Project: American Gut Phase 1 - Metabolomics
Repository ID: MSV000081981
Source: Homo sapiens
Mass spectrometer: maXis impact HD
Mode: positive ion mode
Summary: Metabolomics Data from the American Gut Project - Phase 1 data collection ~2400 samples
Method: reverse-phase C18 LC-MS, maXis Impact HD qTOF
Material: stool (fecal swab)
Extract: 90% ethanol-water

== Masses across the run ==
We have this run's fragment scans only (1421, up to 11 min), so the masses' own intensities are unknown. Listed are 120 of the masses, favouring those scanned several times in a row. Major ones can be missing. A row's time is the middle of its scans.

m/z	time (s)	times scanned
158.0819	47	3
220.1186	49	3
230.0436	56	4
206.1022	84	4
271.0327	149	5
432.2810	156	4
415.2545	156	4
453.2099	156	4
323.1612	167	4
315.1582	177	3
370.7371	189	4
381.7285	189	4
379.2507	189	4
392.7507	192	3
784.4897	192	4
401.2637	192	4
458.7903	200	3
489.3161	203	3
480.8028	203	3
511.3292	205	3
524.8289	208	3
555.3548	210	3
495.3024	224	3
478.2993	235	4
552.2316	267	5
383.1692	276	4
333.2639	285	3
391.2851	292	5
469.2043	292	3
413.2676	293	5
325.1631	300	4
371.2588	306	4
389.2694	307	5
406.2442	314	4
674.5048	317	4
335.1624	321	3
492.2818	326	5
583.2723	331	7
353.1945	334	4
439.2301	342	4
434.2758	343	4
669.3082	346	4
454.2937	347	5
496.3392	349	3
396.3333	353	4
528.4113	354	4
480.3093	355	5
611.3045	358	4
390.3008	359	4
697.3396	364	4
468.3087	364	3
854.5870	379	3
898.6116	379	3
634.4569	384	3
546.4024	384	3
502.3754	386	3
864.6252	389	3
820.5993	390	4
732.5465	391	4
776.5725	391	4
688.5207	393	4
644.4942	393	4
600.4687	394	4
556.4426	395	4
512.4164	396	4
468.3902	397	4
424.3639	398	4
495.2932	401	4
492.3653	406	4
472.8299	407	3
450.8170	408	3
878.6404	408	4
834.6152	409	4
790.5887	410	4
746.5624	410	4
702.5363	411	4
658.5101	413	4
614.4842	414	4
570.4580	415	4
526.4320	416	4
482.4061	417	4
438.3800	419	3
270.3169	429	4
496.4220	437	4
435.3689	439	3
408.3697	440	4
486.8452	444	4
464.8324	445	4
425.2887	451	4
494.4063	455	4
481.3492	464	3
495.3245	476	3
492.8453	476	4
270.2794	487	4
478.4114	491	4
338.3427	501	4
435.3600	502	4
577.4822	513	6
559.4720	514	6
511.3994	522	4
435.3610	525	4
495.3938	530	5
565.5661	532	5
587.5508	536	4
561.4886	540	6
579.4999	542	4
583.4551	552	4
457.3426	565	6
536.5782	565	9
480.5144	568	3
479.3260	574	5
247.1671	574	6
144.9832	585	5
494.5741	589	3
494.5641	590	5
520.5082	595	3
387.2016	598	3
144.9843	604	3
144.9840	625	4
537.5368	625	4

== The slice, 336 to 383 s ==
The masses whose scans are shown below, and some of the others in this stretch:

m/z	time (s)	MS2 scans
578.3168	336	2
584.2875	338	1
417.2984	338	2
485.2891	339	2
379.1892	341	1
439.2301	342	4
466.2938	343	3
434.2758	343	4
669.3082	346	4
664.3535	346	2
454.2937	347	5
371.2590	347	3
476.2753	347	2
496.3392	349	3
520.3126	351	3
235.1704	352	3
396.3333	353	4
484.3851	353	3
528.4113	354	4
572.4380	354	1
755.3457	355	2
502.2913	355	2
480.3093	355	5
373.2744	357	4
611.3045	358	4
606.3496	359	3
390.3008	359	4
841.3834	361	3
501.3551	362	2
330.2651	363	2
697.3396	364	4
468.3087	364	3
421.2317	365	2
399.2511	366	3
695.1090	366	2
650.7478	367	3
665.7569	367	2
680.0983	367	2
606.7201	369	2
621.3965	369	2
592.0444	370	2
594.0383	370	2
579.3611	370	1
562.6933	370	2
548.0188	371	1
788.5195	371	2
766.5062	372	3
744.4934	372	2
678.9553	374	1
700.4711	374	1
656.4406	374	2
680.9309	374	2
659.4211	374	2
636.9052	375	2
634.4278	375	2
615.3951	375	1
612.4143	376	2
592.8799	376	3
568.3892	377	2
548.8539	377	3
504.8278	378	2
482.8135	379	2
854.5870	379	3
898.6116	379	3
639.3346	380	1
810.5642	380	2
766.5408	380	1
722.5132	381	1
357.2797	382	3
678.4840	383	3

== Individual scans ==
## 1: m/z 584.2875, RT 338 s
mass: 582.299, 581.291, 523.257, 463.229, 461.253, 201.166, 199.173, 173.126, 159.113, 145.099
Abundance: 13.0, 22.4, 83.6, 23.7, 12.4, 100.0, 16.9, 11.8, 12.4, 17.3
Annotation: No confident match or formula.

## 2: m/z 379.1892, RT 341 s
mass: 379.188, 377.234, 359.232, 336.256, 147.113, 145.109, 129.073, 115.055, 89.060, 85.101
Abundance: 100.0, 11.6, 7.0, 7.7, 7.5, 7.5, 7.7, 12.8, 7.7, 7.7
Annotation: Best ion formula, uncertain: C22H28NaO4+. This scan alone may not settle the call.

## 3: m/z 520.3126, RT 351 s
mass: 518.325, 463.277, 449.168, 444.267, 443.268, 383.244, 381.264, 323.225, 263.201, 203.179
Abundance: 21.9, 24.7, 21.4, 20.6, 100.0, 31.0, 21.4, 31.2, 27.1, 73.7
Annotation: Ion formula C25H46NO10+; adduct and structure open. This scan alone may not settle the call.

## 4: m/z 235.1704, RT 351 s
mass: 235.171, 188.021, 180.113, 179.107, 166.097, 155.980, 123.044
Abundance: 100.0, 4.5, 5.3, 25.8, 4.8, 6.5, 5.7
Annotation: Precursor loses C4H8 to 179.107. Formula candidates: C15H23O2+ 0.22.

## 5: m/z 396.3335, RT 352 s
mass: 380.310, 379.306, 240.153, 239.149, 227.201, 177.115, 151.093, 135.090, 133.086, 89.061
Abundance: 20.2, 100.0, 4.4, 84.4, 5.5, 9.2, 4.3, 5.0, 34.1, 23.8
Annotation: Best ion formula, uncertain: C20H46NO6+. This scan alone may not settle the call.
Candidates for C20H42O6 [M+NH4]+, with the chance of each:
0.28 2-[2-[2-[2-(2-decoxyethoxy)ethoxy]ethoxy]ethoxy]ethanol, CCCCCCCCCCOCCOCCOCCOCCOCCO
0.05 CCCCCCC(C)CCOCCOCCOCCOCCOCCO
0.04 CCC(C)CCCCCCOCCOCCOCCOCCOCCO
0.03 CC(C)CCCC(C)CCOCCOCCOCCOCCOCCO
0.60 something else
Assigned peaks:
379.306 C20H43O6+ loss of NH3
239.149 C10H23O6+ loss of C10H23N

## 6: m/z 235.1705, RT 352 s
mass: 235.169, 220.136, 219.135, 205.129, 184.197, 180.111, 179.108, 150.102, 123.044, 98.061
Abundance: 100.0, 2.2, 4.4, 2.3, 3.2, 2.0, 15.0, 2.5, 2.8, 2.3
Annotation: Ion formula C15H23O2+; adduct and structure open. This scan alone may not settle the call.

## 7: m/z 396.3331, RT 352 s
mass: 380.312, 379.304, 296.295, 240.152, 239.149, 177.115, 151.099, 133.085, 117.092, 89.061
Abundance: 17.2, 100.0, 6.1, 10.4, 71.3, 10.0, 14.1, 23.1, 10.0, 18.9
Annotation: Likely formula C20H42O6 ([M+NH4]+, ion C20H46NO6+). Likely class: Organooxygen compounds. This scan alone may not settle the call.
Candidates for C20H42O6 [M+NH4]+, with the chance of each:
0.45 2-[2-[2-[2-(2-decoxyethoxy)ethoxy]ethoxy]ethoxy]ethanol, CCCCCCCCCCOCCOCCOCCOCCOCCO
0.05 CCCCC(C)CCCCOCCOCCOCCOCCOCCO
0.03 CCCCCC(CCC)COCCOCCOCCOCCOCCO
0.47 something else
Assigned peaks:
379.304 C20H43O6+ loss of NH3
296.295 C19H38NO+
239.149 C10H23O6+ loss of C10H23N
151.099 C9H13NO+•

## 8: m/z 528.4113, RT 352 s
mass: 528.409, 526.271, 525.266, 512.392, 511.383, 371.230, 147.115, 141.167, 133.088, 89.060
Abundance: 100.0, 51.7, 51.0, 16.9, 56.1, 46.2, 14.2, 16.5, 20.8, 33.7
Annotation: Best ion formula, uncertain: C26H58NO9+.

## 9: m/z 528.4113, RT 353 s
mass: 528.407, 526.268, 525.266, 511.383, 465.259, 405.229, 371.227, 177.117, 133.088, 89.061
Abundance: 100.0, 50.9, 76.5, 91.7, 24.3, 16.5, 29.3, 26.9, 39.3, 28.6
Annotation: Best ion formula, uncertain: C26H58NO9+. This scan alone may not settle the call.

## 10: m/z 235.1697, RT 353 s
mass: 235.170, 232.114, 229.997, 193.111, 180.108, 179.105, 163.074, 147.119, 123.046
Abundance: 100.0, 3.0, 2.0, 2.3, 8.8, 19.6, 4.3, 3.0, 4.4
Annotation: Ion formula C15H23O2+; adduct and structure open. This scan alone may not settle the call.

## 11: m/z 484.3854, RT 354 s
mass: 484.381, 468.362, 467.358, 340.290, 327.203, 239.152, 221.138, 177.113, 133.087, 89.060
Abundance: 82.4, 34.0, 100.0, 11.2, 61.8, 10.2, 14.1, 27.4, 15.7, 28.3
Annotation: Likely formula C24H50O8 ([M+NH4]+, ion C24H54NO8+). This scan alone may not settle the call.
Candidates for C24H50O8 [M+NH4]+, with the chance of each:
0.24 CCCCCCCCCCOCCOCCOCCOCCOCCOCCOCCO
0.04 CCCCCCCCCCC(O)COCCOCCOCCOCCOCCOCCO
0.72 something else
Assigned peaks:
484.381 C24H54NO8+ (precursor)
467.358 C24H51O8+ loss of NH3
239.152 C13H21NO3+•
221.138 C10H21O5+
89.060 C4H9O2+

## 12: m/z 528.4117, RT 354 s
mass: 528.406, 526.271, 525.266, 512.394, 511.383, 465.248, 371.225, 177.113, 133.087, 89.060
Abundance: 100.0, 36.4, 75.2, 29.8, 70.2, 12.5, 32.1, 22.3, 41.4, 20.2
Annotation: Best ion formula, uncertain: C26H58NO9+. This scan alone may not settle the call.

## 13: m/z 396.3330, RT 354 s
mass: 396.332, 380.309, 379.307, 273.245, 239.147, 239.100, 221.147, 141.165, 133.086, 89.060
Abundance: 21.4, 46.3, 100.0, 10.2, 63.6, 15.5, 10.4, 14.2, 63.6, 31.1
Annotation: [M+NH4]+ of C20H42O6; a weak lead is 2-[2-[2-[2-(2-decoxyethoxy)ethoxy]ethoxy]ethoxy]ethanol, CCCCCCCCCCOCCOCCOCCOCCOCCO or something close to it. This scan alone may not settle the call.
Assigned peaks:
396.332 C20H46NO6+ (precursor)
379.307 C20H43O6+ loss of NH3
239.147 C10H23O6+ loss of C10H23N
89.060 C4H9O2+

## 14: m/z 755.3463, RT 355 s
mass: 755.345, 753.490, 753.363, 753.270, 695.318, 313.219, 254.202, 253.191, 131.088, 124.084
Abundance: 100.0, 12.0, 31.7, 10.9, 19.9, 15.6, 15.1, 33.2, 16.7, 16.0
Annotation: Unknown.

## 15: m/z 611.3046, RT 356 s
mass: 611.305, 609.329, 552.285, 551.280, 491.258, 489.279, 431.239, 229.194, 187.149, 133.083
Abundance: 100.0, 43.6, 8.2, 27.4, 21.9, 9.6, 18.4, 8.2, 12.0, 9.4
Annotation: Best ion formula, uncertain: C29H48NaO12+. This scan alone may not settle the call.
Assigned peaks:
611.305 C29H48NaO12+ (precursor)
551.280 C27H44NaO10+ loss of C2H4O2
491.258 C25H40NaO8+ loss of C4H8O4
489.279 C26H42NaO7+ loss of C3H6O5
431.239 C23H36NaO6+ loss of C6H12O6
229.194 C17H25+

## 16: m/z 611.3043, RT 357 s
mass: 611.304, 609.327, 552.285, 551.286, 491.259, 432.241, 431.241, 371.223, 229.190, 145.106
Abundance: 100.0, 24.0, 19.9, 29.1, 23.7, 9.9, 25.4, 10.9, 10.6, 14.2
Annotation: Best ion formula, uncertain: C29H48NaO12+. This scan alone may not settle the call.

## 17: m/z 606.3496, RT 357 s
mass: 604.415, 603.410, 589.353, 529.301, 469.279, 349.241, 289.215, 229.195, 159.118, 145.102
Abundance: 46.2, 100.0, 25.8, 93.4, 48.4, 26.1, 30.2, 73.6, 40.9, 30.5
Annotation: Best ion formula, uncertain: C29H52NO12+. This scan alone may not settle the call.

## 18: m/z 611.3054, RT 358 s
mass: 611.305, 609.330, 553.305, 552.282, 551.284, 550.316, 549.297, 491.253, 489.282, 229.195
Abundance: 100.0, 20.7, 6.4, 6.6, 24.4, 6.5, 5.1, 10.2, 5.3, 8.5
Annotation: Best ion formula, uncertain: C29H48NaO12+. This scan alone may not settle the call.

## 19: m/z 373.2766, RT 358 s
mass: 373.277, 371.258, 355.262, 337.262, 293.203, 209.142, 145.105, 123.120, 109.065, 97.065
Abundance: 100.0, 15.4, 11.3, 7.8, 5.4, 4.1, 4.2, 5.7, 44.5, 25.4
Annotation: Low-mass fragments fit 109.065 C7H9O+.

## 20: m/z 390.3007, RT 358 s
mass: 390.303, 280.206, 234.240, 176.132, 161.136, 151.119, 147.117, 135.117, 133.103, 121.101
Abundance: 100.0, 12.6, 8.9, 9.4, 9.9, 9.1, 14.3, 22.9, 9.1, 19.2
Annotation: Low-mass fragments fit 147.117 C11H15+, 135.117 C10H15+, 121.101 C9H13+. Formula candidates: C24H40NO3+ 0.45.

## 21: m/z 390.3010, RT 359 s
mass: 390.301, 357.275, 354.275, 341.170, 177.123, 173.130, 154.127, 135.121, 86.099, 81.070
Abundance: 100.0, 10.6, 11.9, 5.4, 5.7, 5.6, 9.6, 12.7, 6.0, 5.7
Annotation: Best ion formula, uncertain: C24H40NO3+.

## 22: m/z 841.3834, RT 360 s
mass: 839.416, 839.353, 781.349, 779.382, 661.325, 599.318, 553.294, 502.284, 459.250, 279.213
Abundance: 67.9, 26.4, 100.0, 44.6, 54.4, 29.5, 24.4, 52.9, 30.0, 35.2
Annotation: Best ion formula, uncertain: C39H62NaO18+. Another ion of the same compound would help confirm this.

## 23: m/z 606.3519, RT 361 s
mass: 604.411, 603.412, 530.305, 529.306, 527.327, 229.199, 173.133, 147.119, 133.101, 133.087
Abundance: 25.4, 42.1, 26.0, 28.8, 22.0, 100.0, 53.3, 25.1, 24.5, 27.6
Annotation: Best ion formula, uncertain: C29H52NO12+. This scan alone may not settle the call.

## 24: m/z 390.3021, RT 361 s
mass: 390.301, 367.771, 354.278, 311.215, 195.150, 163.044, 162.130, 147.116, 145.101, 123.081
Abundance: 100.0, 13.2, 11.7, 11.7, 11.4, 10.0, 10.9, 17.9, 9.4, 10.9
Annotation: Best ion formula, uncertain: C24H40NO3+. This scan alone may not settle the call.

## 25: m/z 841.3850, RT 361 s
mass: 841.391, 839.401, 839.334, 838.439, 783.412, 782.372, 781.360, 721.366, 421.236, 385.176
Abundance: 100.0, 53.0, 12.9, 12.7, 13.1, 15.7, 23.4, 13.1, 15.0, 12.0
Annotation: Precursor loses C2H4O2 to 781.360.

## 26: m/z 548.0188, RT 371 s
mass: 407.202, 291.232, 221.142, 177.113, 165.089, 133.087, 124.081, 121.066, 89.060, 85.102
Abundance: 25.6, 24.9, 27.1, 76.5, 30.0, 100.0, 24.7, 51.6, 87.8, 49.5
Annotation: Low-mass fragments fit 89.060 C4H9O2+, 85.102 C6H13+. Possible markers: 89.060 (polyethylene glycol unit).

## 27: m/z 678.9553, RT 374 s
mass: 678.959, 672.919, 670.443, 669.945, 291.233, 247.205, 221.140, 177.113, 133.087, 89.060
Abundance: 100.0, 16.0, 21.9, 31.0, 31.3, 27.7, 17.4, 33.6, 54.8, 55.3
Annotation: Low-mass fragments fit 89.060 C4H9O2+. Possible markers: 89.060 (polyethylene glycol unit).

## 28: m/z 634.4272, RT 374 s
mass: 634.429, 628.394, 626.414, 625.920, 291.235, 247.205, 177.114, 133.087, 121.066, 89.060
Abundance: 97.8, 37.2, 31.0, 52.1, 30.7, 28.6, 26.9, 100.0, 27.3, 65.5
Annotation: Low-mass fragments fit 89.060 C4H9O2+. Possible markers: 89.060 (polyethylene glycol unit).

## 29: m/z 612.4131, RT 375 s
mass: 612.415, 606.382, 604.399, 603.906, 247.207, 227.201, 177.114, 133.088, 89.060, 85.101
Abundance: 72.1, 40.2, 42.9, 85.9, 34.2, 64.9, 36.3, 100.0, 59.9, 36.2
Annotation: Low-mass fragments fit 89.060 C4H9O2+, 85.101 C6H13+. Possible markers: 89.060 (polyethylene glycol unit).

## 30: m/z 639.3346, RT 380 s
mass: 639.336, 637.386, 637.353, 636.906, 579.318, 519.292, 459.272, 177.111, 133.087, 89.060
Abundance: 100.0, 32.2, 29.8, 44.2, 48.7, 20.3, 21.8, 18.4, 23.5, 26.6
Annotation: Best ion formula, uncertain: C31H52NaO12+. This scan alone may not settle the call.

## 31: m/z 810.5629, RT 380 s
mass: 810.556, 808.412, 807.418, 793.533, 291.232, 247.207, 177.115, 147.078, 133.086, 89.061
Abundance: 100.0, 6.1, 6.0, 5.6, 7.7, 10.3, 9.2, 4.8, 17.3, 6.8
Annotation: Best ion formula, uncertain: C41H80NO14+. This scan alone may not settle the call.

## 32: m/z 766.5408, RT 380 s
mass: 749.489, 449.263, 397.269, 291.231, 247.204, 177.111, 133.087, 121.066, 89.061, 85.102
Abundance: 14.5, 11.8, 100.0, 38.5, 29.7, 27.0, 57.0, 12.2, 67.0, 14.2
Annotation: Low-mass fragments fit 85.102 C6H13+.

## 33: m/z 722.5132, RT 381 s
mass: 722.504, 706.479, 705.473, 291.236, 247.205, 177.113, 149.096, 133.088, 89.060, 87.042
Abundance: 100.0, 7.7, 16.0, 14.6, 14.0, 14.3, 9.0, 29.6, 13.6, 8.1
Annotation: Low-mass fragments fit 149.096 C10H13O+, 89.060 C4H9O2+. Possible markers: 89.060 (polyethylene glycol unit).

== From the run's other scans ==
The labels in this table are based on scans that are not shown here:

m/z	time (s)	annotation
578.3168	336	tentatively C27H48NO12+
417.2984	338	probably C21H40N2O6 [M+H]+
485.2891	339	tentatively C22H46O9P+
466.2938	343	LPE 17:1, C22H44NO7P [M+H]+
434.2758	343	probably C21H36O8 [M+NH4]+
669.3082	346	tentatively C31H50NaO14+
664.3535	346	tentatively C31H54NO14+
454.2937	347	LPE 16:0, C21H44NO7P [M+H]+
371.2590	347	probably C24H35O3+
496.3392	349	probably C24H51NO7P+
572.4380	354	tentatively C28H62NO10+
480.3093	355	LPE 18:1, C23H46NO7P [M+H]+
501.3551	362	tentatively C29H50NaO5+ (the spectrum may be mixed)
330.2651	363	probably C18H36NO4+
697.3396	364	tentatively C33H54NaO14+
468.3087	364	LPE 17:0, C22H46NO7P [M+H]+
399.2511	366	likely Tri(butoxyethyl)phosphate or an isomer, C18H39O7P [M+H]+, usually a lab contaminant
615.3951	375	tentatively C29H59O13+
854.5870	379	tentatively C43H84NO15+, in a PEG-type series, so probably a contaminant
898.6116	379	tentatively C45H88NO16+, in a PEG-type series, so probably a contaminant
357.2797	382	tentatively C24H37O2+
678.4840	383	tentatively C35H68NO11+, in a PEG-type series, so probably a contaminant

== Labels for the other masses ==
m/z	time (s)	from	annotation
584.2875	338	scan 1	unassigned
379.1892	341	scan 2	tentatively C22H28NaO4+
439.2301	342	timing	probably [M+Na]+ of the molecule that gives 434.2758 (C21H36O8)
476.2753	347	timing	probably [M+Na]+ of the molecule that gives 454.2937 (LPE 16:0)
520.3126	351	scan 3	probably C25H46NO10+
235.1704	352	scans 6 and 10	probably C15H23O2+
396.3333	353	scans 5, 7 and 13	tentatively 2-[2-[2-[2-(2-decoxyethoxy)ethoxy]ethoxy]ethoxy]ethanol or an isomer, C20H42O6 [M+NH4]+, usually a lab contaminant
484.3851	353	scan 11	probably C24H50O8 [M+NH4]+
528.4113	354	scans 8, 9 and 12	tentatively C26H58NO9+
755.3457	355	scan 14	unassigned
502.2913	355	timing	probably [M+Na]+ of the molecule that gives 480.3093 (LPE 18:1)
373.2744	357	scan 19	unassigned
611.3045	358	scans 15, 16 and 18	tentatively C29H48NaO12+
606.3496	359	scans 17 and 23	tentatively C29H52NO12+
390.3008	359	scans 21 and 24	tentatively C24H40NO3+
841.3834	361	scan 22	tentatively C39H62NaO18+
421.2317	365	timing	probably [M+Na]+ of the molecule that gives 399.2511 (likely Tri(butoxyethyl)phosphate or an isomer), usually a lab contaminant
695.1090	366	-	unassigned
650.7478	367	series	likely a PEG-type polymer or detergent, one of a series with steps of C2H4O
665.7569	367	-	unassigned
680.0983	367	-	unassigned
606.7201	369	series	likely a PEG-type polymer or detergent, one of a series with steps of C2H4O
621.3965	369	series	likely a PEG-type polymer or detergent, one of a series with steps of C2H4O
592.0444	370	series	likely a PEG-type polymer or detergent, one of a series with steps of C2H4O
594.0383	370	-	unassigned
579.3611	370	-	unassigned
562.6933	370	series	likely a PEG-type polymer or detergent, one of a series with steps of C2H4O
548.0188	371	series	likely a PEG-type polymer or detergent, one of a series with steps of C2H4O
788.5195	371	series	likely a PEG-type polymer or detergent, one of a series with steps of C2H4O
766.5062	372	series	likely a PEG-type polymer or detergent, one of a series with steps of C2H4O
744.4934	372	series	likely a PEG-type polymer or detergent, one of a series with steps of C2H4O
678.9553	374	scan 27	unassigned
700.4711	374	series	likely a PEG-type polymer or detergent, one of a series with steps of C2H4O
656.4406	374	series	likely a PEG-type polymer or detergent, one of a series with steps of C2H4O
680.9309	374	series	likely a PEG-type polymer or detergent, one of a series with steps of C2H4O
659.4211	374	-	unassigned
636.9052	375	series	likely a PEG-type polymer or detergent, one of a series with steps of C2H4O
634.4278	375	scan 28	unassigned
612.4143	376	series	likely a PEG-type polymer or detergent, one of a series with steps of C2H4O
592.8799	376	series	likely a PEG-type polymer or detergent, one of a series with steps of C2H4O
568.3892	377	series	likely a PEG-type polymer or detergent, one of a series with steps of C2H4O
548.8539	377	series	likely a PEG-type polymer or detergent, one of a series with steps of C2H4O
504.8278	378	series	likely a PEG-type polymer or detergent, one of a series with steps of C2H4O
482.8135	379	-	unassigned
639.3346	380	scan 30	tentatively C31H52NaO12+
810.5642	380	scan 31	tentatively C41H80NO14+, in a PEG-type series, so probably a contaminant
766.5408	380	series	likely a PEG-type polymer or detergent, one of a series with steps of C2H4O
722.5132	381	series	likely a PEG-type polymer or detergent, one of a series with steps of C2H4O

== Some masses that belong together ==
- At 343 s, 2 masses probably come from one molecule, C21H36O8: 434.2758 [M+NH4]+ and 439.2301 [M+Na]+.
- At 347 s, 2 masses probably come from one molecule, LPE 16:0 (C21H44NO7P): 454.2937 [M+H]+ and 476.2753 [M+Na]+.
- At 355 s, 2 masses probably come from one molecule, LPE 18:1 (C23H46NO7P): 480.3093 [M+H]+ and 502.2913 [M+Na]+.
- At 366 s, 2 masses probably come from one molecule, likely Tri(butoxyethyl)phosphate or an isomer (C18H39O7P), usually a lab contaminant: 399.2511 [M+H]+ and 421.2317 [M+Na]+.